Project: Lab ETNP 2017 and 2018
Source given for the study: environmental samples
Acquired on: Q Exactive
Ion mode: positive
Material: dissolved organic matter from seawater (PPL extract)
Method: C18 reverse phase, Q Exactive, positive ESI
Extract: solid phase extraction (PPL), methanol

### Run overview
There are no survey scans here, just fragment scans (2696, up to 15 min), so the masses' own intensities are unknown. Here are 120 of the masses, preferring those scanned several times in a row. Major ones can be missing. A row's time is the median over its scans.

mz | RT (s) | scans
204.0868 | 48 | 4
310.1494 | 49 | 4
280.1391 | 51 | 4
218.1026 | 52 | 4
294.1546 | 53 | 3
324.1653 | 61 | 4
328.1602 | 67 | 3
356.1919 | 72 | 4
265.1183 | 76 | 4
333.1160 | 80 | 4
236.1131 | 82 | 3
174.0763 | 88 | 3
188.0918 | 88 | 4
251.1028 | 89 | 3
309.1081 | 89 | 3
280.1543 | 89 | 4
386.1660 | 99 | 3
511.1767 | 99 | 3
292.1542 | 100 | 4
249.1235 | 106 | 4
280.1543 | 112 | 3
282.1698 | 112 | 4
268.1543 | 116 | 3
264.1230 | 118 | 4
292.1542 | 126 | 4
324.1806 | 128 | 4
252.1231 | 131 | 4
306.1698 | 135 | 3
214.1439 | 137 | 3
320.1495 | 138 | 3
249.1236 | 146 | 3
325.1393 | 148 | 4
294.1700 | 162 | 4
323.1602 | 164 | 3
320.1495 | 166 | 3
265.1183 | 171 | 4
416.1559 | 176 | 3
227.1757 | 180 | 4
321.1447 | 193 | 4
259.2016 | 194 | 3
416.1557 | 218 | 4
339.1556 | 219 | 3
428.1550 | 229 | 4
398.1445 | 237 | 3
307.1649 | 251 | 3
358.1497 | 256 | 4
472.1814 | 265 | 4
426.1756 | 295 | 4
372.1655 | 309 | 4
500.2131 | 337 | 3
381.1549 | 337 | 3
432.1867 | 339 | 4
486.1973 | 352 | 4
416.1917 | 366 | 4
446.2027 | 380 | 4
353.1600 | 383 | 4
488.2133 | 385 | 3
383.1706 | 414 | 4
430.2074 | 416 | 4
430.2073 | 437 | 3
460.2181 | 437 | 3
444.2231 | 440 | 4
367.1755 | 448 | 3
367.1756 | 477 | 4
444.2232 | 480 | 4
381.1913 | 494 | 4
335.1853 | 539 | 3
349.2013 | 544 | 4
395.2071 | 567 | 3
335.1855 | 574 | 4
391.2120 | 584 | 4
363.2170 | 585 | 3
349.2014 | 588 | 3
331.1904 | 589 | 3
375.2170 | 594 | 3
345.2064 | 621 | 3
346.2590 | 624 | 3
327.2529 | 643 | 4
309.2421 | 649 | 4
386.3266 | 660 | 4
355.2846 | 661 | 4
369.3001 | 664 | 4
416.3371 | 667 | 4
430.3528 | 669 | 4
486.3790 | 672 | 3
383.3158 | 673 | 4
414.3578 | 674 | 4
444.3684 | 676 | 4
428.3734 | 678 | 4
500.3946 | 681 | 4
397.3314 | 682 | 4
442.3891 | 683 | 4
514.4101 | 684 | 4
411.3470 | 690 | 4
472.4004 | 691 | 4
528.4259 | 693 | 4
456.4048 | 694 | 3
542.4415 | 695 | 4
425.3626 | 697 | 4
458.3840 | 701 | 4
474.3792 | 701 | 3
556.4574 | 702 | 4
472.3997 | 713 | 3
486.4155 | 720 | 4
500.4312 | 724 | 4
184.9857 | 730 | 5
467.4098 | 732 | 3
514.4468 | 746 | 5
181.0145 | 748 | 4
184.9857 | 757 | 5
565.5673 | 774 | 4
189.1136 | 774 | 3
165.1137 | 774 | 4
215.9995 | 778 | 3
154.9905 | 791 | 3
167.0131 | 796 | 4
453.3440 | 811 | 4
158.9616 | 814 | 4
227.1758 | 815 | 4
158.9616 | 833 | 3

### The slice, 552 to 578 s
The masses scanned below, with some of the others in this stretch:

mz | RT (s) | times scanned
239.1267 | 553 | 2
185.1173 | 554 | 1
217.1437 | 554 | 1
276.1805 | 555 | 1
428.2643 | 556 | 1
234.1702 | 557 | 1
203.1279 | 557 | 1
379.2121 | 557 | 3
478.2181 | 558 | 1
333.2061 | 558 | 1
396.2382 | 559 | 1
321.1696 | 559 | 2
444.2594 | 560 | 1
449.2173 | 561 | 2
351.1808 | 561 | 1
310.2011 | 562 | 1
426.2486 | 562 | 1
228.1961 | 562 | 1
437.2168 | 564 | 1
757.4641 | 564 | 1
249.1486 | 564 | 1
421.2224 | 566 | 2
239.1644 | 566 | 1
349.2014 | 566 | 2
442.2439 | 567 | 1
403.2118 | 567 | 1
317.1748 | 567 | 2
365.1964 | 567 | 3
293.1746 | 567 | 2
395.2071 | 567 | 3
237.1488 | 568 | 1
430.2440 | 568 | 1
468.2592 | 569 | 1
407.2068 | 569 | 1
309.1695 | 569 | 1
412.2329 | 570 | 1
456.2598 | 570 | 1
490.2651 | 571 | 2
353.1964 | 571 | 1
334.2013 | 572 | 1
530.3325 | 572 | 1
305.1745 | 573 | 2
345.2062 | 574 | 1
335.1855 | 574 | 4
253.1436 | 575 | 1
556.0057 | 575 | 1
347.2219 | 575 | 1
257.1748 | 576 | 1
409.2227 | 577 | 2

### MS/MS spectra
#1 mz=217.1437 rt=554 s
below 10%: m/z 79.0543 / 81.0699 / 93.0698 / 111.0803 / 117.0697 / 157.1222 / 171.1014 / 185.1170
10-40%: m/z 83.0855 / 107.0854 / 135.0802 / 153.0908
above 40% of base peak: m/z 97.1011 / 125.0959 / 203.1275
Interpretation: Likely Dimethyl azelate, COC(=O)CCCCCCCC(=O)OC (C11H20O4, [M+H]+). (p = 0.71). Likely class: Fatty Acyls.
Ranked candidates for C11H20O4 [M+H]+:
  Dimethyl azelate, COC(=O)CCCCCCCC(=O)OC 0.71
  10-Methoxy-10-oxodecanoic acid, COC(=O)CCCCCCCCC(=O)O 0.04
  something else 0.25
Peak assignments:
  203.1275 C10H19O4+ (loss of CH2)
  185.1170 C10H17O3+ (loss of CH4O)
  157.1222 C9H17O2+ (piece *CCCCCCCC(=O)OC)
  153.0908 C9H13O2+
  135.0802 C9H11O+
  125.0959 C8H13O+ (loss of C3H8O3)
  107.0854 C8H11+
  97.1011 C7H13+
  93.0698 C7H9+
  83.0855 C6H11+
  81.0699 C6H9+
  79.0543 C6H7+

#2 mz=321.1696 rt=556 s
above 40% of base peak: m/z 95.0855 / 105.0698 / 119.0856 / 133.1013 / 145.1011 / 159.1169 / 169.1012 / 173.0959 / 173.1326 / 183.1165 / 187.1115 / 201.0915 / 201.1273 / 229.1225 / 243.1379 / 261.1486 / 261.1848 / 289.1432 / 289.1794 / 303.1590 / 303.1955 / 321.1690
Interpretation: Ion C18H25O5+, likely [M+H]+ of C18H24O5; structure open. (p = 0.85).
Peak assignments:
  321.1690 C18H25O5+ (precursor)
  303.1590 C18H23O4+ (loss of H2O)
  289.1432 C17H21O4+ (loss of CH4O)
  261.1486 C16H21O3+ (loss of C2H4O2)
  243.1379 C16H19O2+ (loss of C2H6O3)
  229.1225 C15H17O2+ (loss of C3H8O3)
  201.1273 C14H17O+
  201.0915 C13H13O2+
  187.1115 C13H15O+
  183.1165 C14H15+
  173.1326 C13H17+
  173.0959 C12H13O+
  169.1012 C13H13+
  159.1169 C12H15+
  145.1011 C11H13+
  133.1013 C10H13+
  119.0856 C9H11+
  105.0698 C8H9+
  95.0855 C7H11+

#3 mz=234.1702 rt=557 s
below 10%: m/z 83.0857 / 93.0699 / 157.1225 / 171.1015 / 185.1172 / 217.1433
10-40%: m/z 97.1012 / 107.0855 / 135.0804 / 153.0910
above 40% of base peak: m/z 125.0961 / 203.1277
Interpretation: Appears at about the same time as scan 1, and together they fit one molecule, C11H20O4, as [M+H]+ there and [M+NH4]+ here. Tentatively Dimethyl azelate, COC(=O)CCCCCCCC(=O)OC (C11H20O4, [M+NH4]+). (p = 0.52).
Ranked candidates for C11H20O4 [M+NH4]+:
  Dimethyl azelate, COC(=O)CCCCCCCC(=O)OC 0.52
  10-Methoxy-10-oxodecanoic acid, COC(=O)CCCCCCCCC(=O)O 0.06
  something else 0.42
Peak assignments:
  217.1433 C11H21O4+ (loss of NH3)
  203.1277 C10H19O4+ (loss of CH5N)
  185.1172 C10H17O3+
  157.1225 C9H17O2+ (loss of C2H7NO2)
  153.0910 C9H13O2+
  135.0804 C9H11O+
  125.0961 C8H13O+
  107.0855 C8H11+
  97.1012 C7H13+
  83.0857 C6H11+

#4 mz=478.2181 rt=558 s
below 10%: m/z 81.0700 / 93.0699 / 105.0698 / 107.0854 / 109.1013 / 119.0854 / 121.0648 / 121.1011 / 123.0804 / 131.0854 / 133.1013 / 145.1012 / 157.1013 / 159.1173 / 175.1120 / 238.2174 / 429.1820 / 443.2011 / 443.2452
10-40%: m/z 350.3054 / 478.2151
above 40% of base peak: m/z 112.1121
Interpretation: Small ions: 112.1121 C7H14N+. Candidate ion formulas, none certain: C23H32N3O8+ 0.17.

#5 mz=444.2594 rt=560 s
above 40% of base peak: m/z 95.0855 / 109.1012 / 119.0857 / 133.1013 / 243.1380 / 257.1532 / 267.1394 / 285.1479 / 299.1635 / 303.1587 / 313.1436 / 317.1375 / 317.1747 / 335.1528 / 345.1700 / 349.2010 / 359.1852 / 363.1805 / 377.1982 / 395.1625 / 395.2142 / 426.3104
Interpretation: Ion C22H38NO8+, likely [M+NH4]+ of C22H34O8; structure open. (p = 0.79).
Ranked candidates for C22H34O8 [M+NH4]+:
  COC1OC(OC)C(O)(CCC2(C)C(C)CCC34COC(=O)C3=CC(O)CC42)C1O 0.15
  something else 0.85
Peak assignments:
  363.1805 C20H27O6+
  359.1852 C21H27O5+
  349.2010 C20H29O5+
  345.1700 C20H25O5+
  317.1747 C19H25O4+
  313.1436 C19H21O4+
  299.1635 C19H23O3+
  243.1380 C16H19O2+
  133.1013 C10H13+
  119.0857 C9H11+
  109.1012 C8H13+
  95.0855 C7H11+

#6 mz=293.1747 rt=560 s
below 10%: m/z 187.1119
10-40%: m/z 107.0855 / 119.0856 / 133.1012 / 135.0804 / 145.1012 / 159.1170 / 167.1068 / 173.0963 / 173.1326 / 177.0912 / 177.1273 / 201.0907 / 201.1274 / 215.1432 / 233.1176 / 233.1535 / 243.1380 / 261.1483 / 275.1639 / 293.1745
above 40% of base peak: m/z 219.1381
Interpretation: The ion is C17H25O4+. (p = 1.00).
Peak assignments:
  293.1745 C17H25O4+ (precursor)
  275.1639 C17H23O3+ (loss of H2O)
  261.1483 C16H21O3+ (loss of CH4O)
  243.1380 C16H19O2+
  233.1535 C15H21O2+ (loss of C2H4O2)
  233.1176 C14H17O3+ (loss of C3H8O)
  219.1381 C14H19O2+ (loss of C3H6O2)
  215.1432 C15H19O+ (loss of C2H6O3)
  201.1274 C14H17O+ (loss of C3H8O3)
  187.1119 C13H15O+
  177.1273 C12H17O+
  177.0912 C11H13O2+
  173.1326 C13H17+
  173.0963 C12H13O+
  167.1068 C10H15O2+
  159.1170 C12H15+
  145.1012 C11H13+
  135.0804 C9H11O+
  133.1012 C10H13+
  119.0856 C9H11+
  107.0855 C8H11+

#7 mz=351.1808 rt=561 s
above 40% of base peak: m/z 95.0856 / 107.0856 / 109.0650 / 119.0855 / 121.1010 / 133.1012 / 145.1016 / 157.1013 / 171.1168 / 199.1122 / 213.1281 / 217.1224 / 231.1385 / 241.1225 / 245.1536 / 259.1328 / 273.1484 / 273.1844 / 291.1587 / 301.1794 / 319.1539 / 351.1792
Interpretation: Ion C19H27O6+, likely [M+H]+ of C19H26O6; structure open. (p = 0.87).
Peak assignments:
  351.1792 C19H27O6+ (precursor)
  319.1539 C18H23O5+ (loss of CH4O)
  291.1587 C17H23O4+ (loss of C2H4O2)
  273.1844 C18H25O2+ (loss of CH2O4)
  273.1484 C17H21O3+ (loss of C2H6O3)
  259.1328 C16H19O3+ (loss of C3H8O3)
  245.1536 C16H21O2+
  241.1225 C16H17O2+
  231.1385 C15H19O2+
  217.1224 C14H17O2+
  213.1281 C15H17O+
  199.1122 C14H15O+
  171.1168 C13H15+
  157.1013 C12H13+
  145.1016 C11H13+
  133.1012 C10H13+
  121.1010 C9H13+
  119.0855 C9H11+
  109.0650 C7H9O+
  107.0856 C8H11+
  95.0856 C7H11+

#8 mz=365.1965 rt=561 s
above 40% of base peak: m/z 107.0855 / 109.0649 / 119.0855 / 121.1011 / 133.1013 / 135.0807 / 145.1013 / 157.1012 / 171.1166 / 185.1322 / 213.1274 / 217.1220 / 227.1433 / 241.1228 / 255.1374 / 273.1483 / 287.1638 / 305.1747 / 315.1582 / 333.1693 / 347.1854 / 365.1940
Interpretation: Ion C20H29O6+, likely [M+H]+ of C20H28O6; structure open. (p = 0.85).
Peak assignments:
  365.1940 C20H29O6+ (precursor)
  347.1854 C20H27O5+ (loss of H2O)
  333.1693 C19H25O5+ (loss of CH4O)
  315.1582 C19H23O4+
  305.1747 C18H25O4+ (loss of C2H4O2)
  287.1638 C18H23O3+ (loss of C2H6O3)
  273.1483 C17H21O3+ (loss of C3H8O3)
  255.1374 C17H19O2+
  227.1433 C16H19O+
  217.1220 C14H17O2+
  213.1274 C15H17O+
  185.1322 C14H17+
  171.1166 C13H15+
  157.1012 C12H13+
  145.1013 C11H13+
  135.0807 C9H11O+
  133.1013 C10H13+
  121.1011 C9H13+
  119.0855 C9H11+
  109.0649 C7H9O+
  107.0855 C8H11+

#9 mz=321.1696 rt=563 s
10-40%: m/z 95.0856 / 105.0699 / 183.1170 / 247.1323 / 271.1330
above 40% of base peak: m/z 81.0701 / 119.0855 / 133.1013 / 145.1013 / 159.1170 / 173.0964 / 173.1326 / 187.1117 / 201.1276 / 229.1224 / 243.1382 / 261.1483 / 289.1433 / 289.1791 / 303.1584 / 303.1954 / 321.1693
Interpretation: Ion C18H25O5+, likely [M+H]+ of C18H24O5; structure open. (p = 0.86).
Peak assignments:
  321.1693 C18H25O5+ (precursor)
  303.1584 C18H23O4+ (loss of H2O)
  289.1433 C17H21O4+ (loss of CH4O)
  271.1330 C17H19O3+
  261.1483 C16H21O3+ (loss of C2H4O2)
  247.1323 C15H19O3+ (loss of C3H6O2)
  243.1382 C16H19O2+ (loss of C2H6O3)
  229.1224 C15H17O2+ (loss of C3H8O3)
  201.1276 C14H17O+
  187.1117 C13H15O+
  183.1170 C14H15+
  173.1326 C13H17+
  173.0964 C12H13O+
  159.1170 C12H15+
  145.1013 C11H13+
  133.1013 C10H13+
  119.0855 C9H11+
  105.0699 C8H9+
  95.0856 C7H11+
  81.0701 C6H9+

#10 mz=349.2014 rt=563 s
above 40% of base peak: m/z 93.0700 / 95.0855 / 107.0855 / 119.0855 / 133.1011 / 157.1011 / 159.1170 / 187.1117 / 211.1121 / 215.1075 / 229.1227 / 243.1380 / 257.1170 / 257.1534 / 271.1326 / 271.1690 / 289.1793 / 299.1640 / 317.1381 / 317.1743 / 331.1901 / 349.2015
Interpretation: The ion is C20H29O5+. (p = 1.00).
Peak assignments:
  349.2015 C20H29O5+ (precursor)
  331.1901 C20H27O4+ (loss of H2O)
  317.1743 C19H25O4+ (loss of CH4O)
  299.1640 C19H23O3+
  289.1793 C18H25O3+ (loss of C2H4O2)
  271.1690 C18H23O2+ (loss of C2H6O3)
  271.1326 C17H19O3+
  257.1534 C17H21O2+ (loss of C3H8O3)
  243.1380 C16H19O2+
  229.1227 C15H17O2+
  215.1075 C14H15O2+
  187.1117 C13H15O+
  159.1170 C12H15+
  157.1011 C12H13+
  133.1011 C10H13+
  119.0855 C9H11+
  107.0855 C8H11+
  95.0855 C7H11+
  93.0700 C7H9+

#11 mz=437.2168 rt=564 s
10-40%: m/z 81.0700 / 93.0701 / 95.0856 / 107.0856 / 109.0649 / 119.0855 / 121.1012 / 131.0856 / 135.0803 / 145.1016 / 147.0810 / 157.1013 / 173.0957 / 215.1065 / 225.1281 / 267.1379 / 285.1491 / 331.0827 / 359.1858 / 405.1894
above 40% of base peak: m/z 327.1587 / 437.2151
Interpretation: Best ion formula, uncertain: C23H33O8+. (p = 0.84).
Peak assignments:
  437.2151 C23H33O8+ (precursor)
  405.1894 C22H29O7+ (loss of CH4O)
  359.1858 C21H27O5+ (loss of C2H6O3)
  327.1587 C20H23O4+
  285.1491 C18H21O3+
  225.1281 C16H17O+
  215.1065 C14H15O2+
  173.0957 C12H13O+
  157.1013 C12H13+
  147.0810 C10H11O+
  145.1016 C11H13+
  135.0803 C9H11O+
  131.0856 C10H11+
  121.1012 C9H13+
  119.0855 C9H11+
  109.0649 C7H9O+
  107.0856 C8H11+
  95.0856 C7H11+
  93.0701 C7H9+
  81.0700 C6H9+

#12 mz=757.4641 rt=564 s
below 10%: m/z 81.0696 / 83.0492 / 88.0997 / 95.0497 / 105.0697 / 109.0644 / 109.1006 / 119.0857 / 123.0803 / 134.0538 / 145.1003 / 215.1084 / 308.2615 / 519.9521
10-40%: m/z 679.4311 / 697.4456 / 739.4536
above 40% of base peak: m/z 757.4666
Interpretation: Best ion formula, uncertain: C42H65N2O10+.

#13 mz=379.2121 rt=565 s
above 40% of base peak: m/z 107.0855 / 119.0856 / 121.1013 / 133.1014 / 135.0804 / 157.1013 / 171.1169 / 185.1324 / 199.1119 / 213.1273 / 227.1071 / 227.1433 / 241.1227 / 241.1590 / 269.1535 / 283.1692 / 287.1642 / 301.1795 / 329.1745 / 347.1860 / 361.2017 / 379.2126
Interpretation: The ion is C21H31O6+. (p = 1.00).
Peak assignments:
  379.2126 C21H31O6+ (precursor)
  361.2017 C21H29O5+ (loss of H2O)
  347.1860 C20H27O5+ (loss of CH4O)
  329.1745 C20H25O4+
  301.1795 C19H25O3+ (loss of C2H6O3)
  287.1642 C18H23O3+ (loss of C3H8O3)
  283.1692 C19H23O2+
  269.1535 C18H21O2+
  241.1590 C17H21O+
  227.1433 C16H19O+
  213.1273 C15H17O+
  199.1119 C14H15O+
  185.1324 C14H17+
  171.1169 C13H15+
  157.1013 C12H13+
  135.0804 C9H11O+
  133.1014 C10H13+
  121.1013 C9H13+
  119.0856 C9H11+
  107.0855 C8H11+

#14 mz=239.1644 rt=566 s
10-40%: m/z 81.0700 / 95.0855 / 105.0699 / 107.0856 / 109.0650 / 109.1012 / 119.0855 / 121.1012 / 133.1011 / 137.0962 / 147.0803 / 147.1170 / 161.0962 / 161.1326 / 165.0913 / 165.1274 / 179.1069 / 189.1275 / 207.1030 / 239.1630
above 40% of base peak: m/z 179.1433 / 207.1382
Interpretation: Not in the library, but it fragments like Methyl jasmonate (CCC=CCC1C(=O)CCC1CC(=O)OC) offset by +14.0157 = +CH2. Likely C14H22O3, observed as [M+H]+. The scaffold is a hypothesis.
Peak assignments:
  239.1630 C14H23O3+ (precursor)
  207.1382 C13H19O2+ (loss of CH4O)
  189.1275 C13H17O+
  179.1433 C12H19O+ (loss of C2H4O2)
  179.1069 C11H15O2+ (loss of C3H8O)
  165.1274 C11H17O+ (loss of C3H6O2)
  165.0913 C10H13O2+ (loss of C4H10O)
  161.1326 C12H17+ (loss of C2H6O3)
  147.1170 C11H15+ (loss of C3H8O3)
  137.0962 C9H13O+
  133.1011 C10H13+
  121.1012 C9H13+
  119.0855 C9H11+
  109.1012 C8H13+
  109.0650 C7H9O+
  107.0856 C8H11+
  105.0699 C8H9+
  95.0855 C7H11+
  81.0700 C6H9+

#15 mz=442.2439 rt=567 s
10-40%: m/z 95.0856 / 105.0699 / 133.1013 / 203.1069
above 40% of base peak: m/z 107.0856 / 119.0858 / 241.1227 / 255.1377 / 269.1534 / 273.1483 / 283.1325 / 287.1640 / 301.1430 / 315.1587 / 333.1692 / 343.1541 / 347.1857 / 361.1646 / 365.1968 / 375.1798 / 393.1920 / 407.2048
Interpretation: Ion C22H36NO8+, likely [M+NH4]+ of C22H32O8; structure open. (p = 0.94).
Peak assignments:
  407.2048 C22H31O7+ (loss of H2O + NH3)
  393.1920 C21H29O7+
  375.1798 C21H27O6+
  365.1968 C20H29O6+ (loss of C2H7NO2)
  361.1646 C20H25O6+
  347.1857 C20H27O5+
  343.1541 C20H23O5+
  333.1692 C19H25O5+
  315.1587 C19H23O4+
  241.1227 C16H17O2+
  203.1069 C13H15O2+
  133.1013 C10H13+
  119.0858 C9H11+
  107.0856 C8H11+
  105.0699 C8H9+
  95.0856 C7H11+

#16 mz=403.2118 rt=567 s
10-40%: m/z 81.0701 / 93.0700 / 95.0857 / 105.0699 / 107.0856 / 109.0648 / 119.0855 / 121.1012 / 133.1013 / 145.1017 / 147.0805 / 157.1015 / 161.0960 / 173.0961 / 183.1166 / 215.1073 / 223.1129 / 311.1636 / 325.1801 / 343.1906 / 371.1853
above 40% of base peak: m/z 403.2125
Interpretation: The ion is C23H31O6+. (p = 0.99).
Peak assignments:
  403.2125 C23H31O6+ (precursor)
  371.1853 C22H27O5+ (loss of CH4O)
  343.1906 C21H27O4+ (loss of C2H4O2)
  325.1801 C21H25O3+ (loss of C2H6O3)
  311.1636 C20H23O3+ (loss of C3H8O3)
  215.1073 C14H15O2+
  183.1166 C14H15+
  173.0961 C12H13O+
  161.0960 C11H13O+
  157.1015 C12H13+
  147.0805 C10H11O+
  145.1017 C11H13+
  133.1013 C10H13+
  121.1012 C9H13+
  119.0855 C9H11+
  109.0648 C7H9O+
  107.0856 C8H11+
  105.0699 C8H9+
  95.0857 C7H11+
  93.0700 C7H9+
  81.0701 C6H9+

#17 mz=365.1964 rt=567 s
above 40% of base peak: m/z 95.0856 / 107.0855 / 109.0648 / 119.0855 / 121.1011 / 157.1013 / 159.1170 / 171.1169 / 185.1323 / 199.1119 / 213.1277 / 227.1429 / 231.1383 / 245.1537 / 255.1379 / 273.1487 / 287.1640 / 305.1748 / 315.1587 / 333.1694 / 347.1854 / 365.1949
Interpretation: The ion is C20H29O6+. (p = 1.00).
Peak assignments:
  365.1949 C20H29O6+ (precursor)
  347.1854 C20H27O5+ (loss of H2O)
  333.1694 C19H25O5+ (loss of CH4O)
  315.1587 C19H23O4+
  305.1748 C18H25O4+ (loss of C2H4O2)
  287.1640 C18H23O3+ (loss of C2H6O3)
  273.1487 C17H21O3+ (loss of C3H8O3)
  255.1379 C17H19O2+
  245.1537 C16H21O2+
  231.1383 C15H19O2+
  227.1429 C16H19O+
  213.1277 C15H17O+
  199.1119 C14H15O+
  185.1323 C14H17+
  171.1169 C13H15+
  159.1170 C12H15+
  157.1013 C12H13+
  121.1011 C9H13+
  119.0855 C9H11+
  109.0648 C7H9O+
  107.0855 C8H11+
  95.0856 C7H11+

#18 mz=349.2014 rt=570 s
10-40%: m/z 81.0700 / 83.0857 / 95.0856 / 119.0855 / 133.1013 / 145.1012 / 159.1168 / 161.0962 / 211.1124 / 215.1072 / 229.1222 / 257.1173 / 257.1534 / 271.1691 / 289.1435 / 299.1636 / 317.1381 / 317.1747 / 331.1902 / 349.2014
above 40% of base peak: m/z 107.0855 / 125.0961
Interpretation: The ion is C20H29O5+. (p = 1.00).
Peak assignments:
  349.2014 C20H29O5+ (precursor)
  331.1902 C20H27O4+ (loss of H2O)
  317.1747 C19H25O4+ (loss of CH4O)
  299.1636 C19H23O3+
  289.1435 C17H21O4+ (loss of C3H8O)
  271.1691 C18H23O2+ (loss of C2H6O3)
  257.1534 C17H21O2+ (loss of C3H8O3)
  229.1222 C15H17O2+
  215.1072 C14H15O2+
  161.0962 C11H13O+
  159.1168 C12H15+
  145.1012 C11H13+
  133.1013 C10H13+
  125.0961 C8H13O+
  119.0855 C9H11+
  107.0855 C8H11+
  95.0856 C7H11+
  83.0857 C6H11+
  81.0700 C6H9+

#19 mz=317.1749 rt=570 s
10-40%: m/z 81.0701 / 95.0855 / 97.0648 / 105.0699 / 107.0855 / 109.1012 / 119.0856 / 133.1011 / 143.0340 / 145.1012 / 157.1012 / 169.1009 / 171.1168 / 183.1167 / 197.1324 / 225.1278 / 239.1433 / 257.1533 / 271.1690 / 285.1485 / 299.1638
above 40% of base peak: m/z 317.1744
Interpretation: The ion is C19H25O4+. (p = 0.99).
Peak assignments:
  317.1744 C19H25O4+ (precursor)
  299.1638 C19H23O3+ (loss of H2O)
  285.1485 C18H21O3+ (loss of CH4O)
  271.1690 C18H23O2+ (loss of CH2O2)
  257.1533 C17H21O2+ (loss of C2H4O2)
  239.1433 C17H19O+ (loss of C2H6O3)
  225.1278 C16H17O+ (loss of C3H8O3)
  197.1324 C15H17+
  183.1167 C14H15+
  171.1168 C13H15+
  169.1009 C13H13+
  157.1012 C12H13+
  145.1012 C11H13+
  143.0340 C6H7O4+
  133.1011 C10H13+
  119.0856 C9H11+
  109.1012 C8H13+
  107.0855 C8H11+
  105.0699 C8H9+
  97.0648 C6H9O+
  95.0855 C7H11+
  81.0701 C6H9+

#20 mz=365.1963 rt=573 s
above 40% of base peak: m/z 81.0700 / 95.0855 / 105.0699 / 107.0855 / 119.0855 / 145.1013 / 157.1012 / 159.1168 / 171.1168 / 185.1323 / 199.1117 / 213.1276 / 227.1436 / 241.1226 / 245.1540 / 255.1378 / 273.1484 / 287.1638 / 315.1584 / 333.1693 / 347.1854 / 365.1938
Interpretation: Ion C20H29O6+, likely [M+H]+ of C20H28O6; structure open. (p = 0.73).
Peak assignments:
  365.1938 C20H29O6+ (precursor)
  347.1854 C20H27O5+ (loss of H2O)
  333.1693 C19H25O5+ (loss of CH4O)
  315.1584 C19H23O4+
  287.1638 C18H23O3+ (loss of C2H6O3)
  273.1484 C17H21O3+ (loss of C3H8O3)
  255.1378 C17H19O2+
  245.1540 C16H21O2+
  227.1436 C16H19O+
  213.1276 C15H17O+
  199.1117 C14H15O+
  185.1323 C14H17+
  171.1168 C13H15+
  159.1168 C12H15+
  157.1012 C12H13+
  145.1013 C11H13+
  119.0855 C9H11+
  107.0855 C8H11+
  105.0699 C8H9+
  95.0855 C7H11+
  81.0700 C6H9+

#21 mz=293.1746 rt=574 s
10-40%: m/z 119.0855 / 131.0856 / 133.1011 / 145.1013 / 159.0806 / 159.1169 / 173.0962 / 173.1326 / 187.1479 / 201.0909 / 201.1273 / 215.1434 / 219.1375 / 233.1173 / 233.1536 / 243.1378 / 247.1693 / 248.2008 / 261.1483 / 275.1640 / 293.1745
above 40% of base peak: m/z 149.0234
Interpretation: The ion is C17H25O4+. (p = 0.99).
Peak assignments:
  293.1745 C17H25O4+ (precursor)
  275.1640 C17H23O3+ (loss of H2O)
  261.1483 C16H21O3+ (loss of CH4O)
  247.1693 C16H23O2+ (loss of CH2O2)
  243.1378 C16H19O2+
  233.1536 C15H21O2+ (loss of C2H4O2)
  233.1173 C14H17O3+ (loss of C3H8O)
  219.1375 C14H19O2+ (loss of C3H6O2)
  215.1434 C15H19O+ (loss of C2H6O3)
  201.1273 C14H17O+ (loss of C3H8O3)
  187.1479 C14H19+
  173.1326 C13H17+
  173.0962 C12H13O+
  159.1169 C12H15+
  159.0806 C11H11O+
  149.0234 C8H5O3+
  145.1013 C11H13+
  133.1011 C10H13+
  131.0856 C10H11+
  119.0855 C9H11+

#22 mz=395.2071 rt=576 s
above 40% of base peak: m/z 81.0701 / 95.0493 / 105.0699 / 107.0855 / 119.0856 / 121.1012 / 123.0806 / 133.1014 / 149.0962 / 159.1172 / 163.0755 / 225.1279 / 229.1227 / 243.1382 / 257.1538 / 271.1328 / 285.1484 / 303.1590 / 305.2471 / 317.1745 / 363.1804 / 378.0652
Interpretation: Ion C21H31O7+, likely [M+H]+ of C21H30O7; structure open. (p = 0.83).
Peak assignments:
  363.1804 C20H27O6+ (loss of CH4O)
  317.1745 C19H25O4+ (loss of C2H6O3)
  303.1590 C18H23O4+ (loss of C3H8O3)
  285.1484 C18H21O3+
  257.1538 C17H21O2+
  243.1382 C16H19O2+
  229.1227 C15H17O2+
  163.0755 C10H11O2+
  159.1172 C12H15+
  149.0962 C10H13O+
  133.1014 C10H13+
  123.0806 C8H11O+
  121.1012 C9H13+
  119.0856 C9H11+
  107.0855 C8H11+
  105.0699 C8H9+
  95.0493 C6H7O+
  81.0701 C6H9+

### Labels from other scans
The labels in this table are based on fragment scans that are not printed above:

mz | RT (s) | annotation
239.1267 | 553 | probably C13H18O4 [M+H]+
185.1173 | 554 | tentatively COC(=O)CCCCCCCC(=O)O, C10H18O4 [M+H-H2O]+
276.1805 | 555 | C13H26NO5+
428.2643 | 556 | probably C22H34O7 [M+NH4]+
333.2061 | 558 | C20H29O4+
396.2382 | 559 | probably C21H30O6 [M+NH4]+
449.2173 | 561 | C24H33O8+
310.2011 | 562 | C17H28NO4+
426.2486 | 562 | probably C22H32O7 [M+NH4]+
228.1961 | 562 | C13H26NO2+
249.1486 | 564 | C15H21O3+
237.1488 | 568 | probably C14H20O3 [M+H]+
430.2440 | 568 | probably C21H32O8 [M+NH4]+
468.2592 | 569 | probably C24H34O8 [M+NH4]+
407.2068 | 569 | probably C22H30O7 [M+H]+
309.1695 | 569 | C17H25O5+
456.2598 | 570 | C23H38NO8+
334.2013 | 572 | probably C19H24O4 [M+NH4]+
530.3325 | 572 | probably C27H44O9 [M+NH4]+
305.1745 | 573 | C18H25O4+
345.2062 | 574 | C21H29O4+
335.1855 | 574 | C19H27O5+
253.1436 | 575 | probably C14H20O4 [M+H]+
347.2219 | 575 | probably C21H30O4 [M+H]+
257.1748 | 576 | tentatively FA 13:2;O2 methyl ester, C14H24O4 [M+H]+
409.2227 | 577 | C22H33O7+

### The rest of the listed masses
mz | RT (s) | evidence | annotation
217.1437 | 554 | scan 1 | likely Dimethyl azelate, C11H20O4 [M+H]+
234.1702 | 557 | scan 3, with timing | probably [M+NH4]+ of the molecule that gives 217.1437 (likely Dimethyl azelate)
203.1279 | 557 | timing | probably [M+H]+ of the molecule that gives 185.1173 (tentatively COC(=O)CCCCCCCC(=O)O)
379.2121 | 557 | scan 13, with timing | probably [M+H]+ of the molecule that gives 396.2382 (C21H30O6)
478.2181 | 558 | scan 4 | no label
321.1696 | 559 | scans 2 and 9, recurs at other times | probably C18H24O5 [M+H]+ (perhaps background, or a peak's tail)
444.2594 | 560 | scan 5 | probably C22H34O8 [M+NH4]+
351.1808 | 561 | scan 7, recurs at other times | probably C19H26O6 [M+H]+ (perhaps background, or a peak's tail)
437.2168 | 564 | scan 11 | tentatively C23H33O8+
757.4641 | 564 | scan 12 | tentatively C42H65N2O10+
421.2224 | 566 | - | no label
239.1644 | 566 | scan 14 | probably C14H22O3 [M+H]+
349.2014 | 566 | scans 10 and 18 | C20H29O5+
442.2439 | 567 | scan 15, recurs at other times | probably C22H32O8 [M+NH4]+ (perhaps background, or a peak's tail)
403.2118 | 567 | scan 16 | C23H31O6+
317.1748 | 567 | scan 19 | C19H25O4+
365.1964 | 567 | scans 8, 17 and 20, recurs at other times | probably C20H28O6 [M+H]+ (perhaps background, or a peak's tail)
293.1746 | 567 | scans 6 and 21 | C17H25O4+
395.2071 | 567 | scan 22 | probably C21H30O7 [M+H]+
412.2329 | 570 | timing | probably [M+NH4]+ of the molecule that gives 395.2071 (C21H30O7)
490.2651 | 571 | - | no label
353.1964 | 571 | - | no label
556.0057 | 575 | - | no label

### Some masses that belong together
- At 554 s, 2 masses probably come from one molecule, tentatively COC(=O)CCCCCCCC(=O)O (C10H18O4): 185.1173 [M+H-H2O]+ and 203.1279 [M+H]+.
- At 554 s, 2 masses probably come from one molecule, likely Dimethyl azelate (C11H20O4): 217.1437 [M+H]+ and 234.1702 [M+NH4]+.
- At 559 s, 2 masses probably come from one molecule, C21H30O6: 396.2382 [M+NH4]+ and 379.2121 [M+H]+.
- At 567 s, 2 masses probably come from one molecule, C21H30O7: 395.2071 [M+H]+ and 412.2329 [M+NH4]+.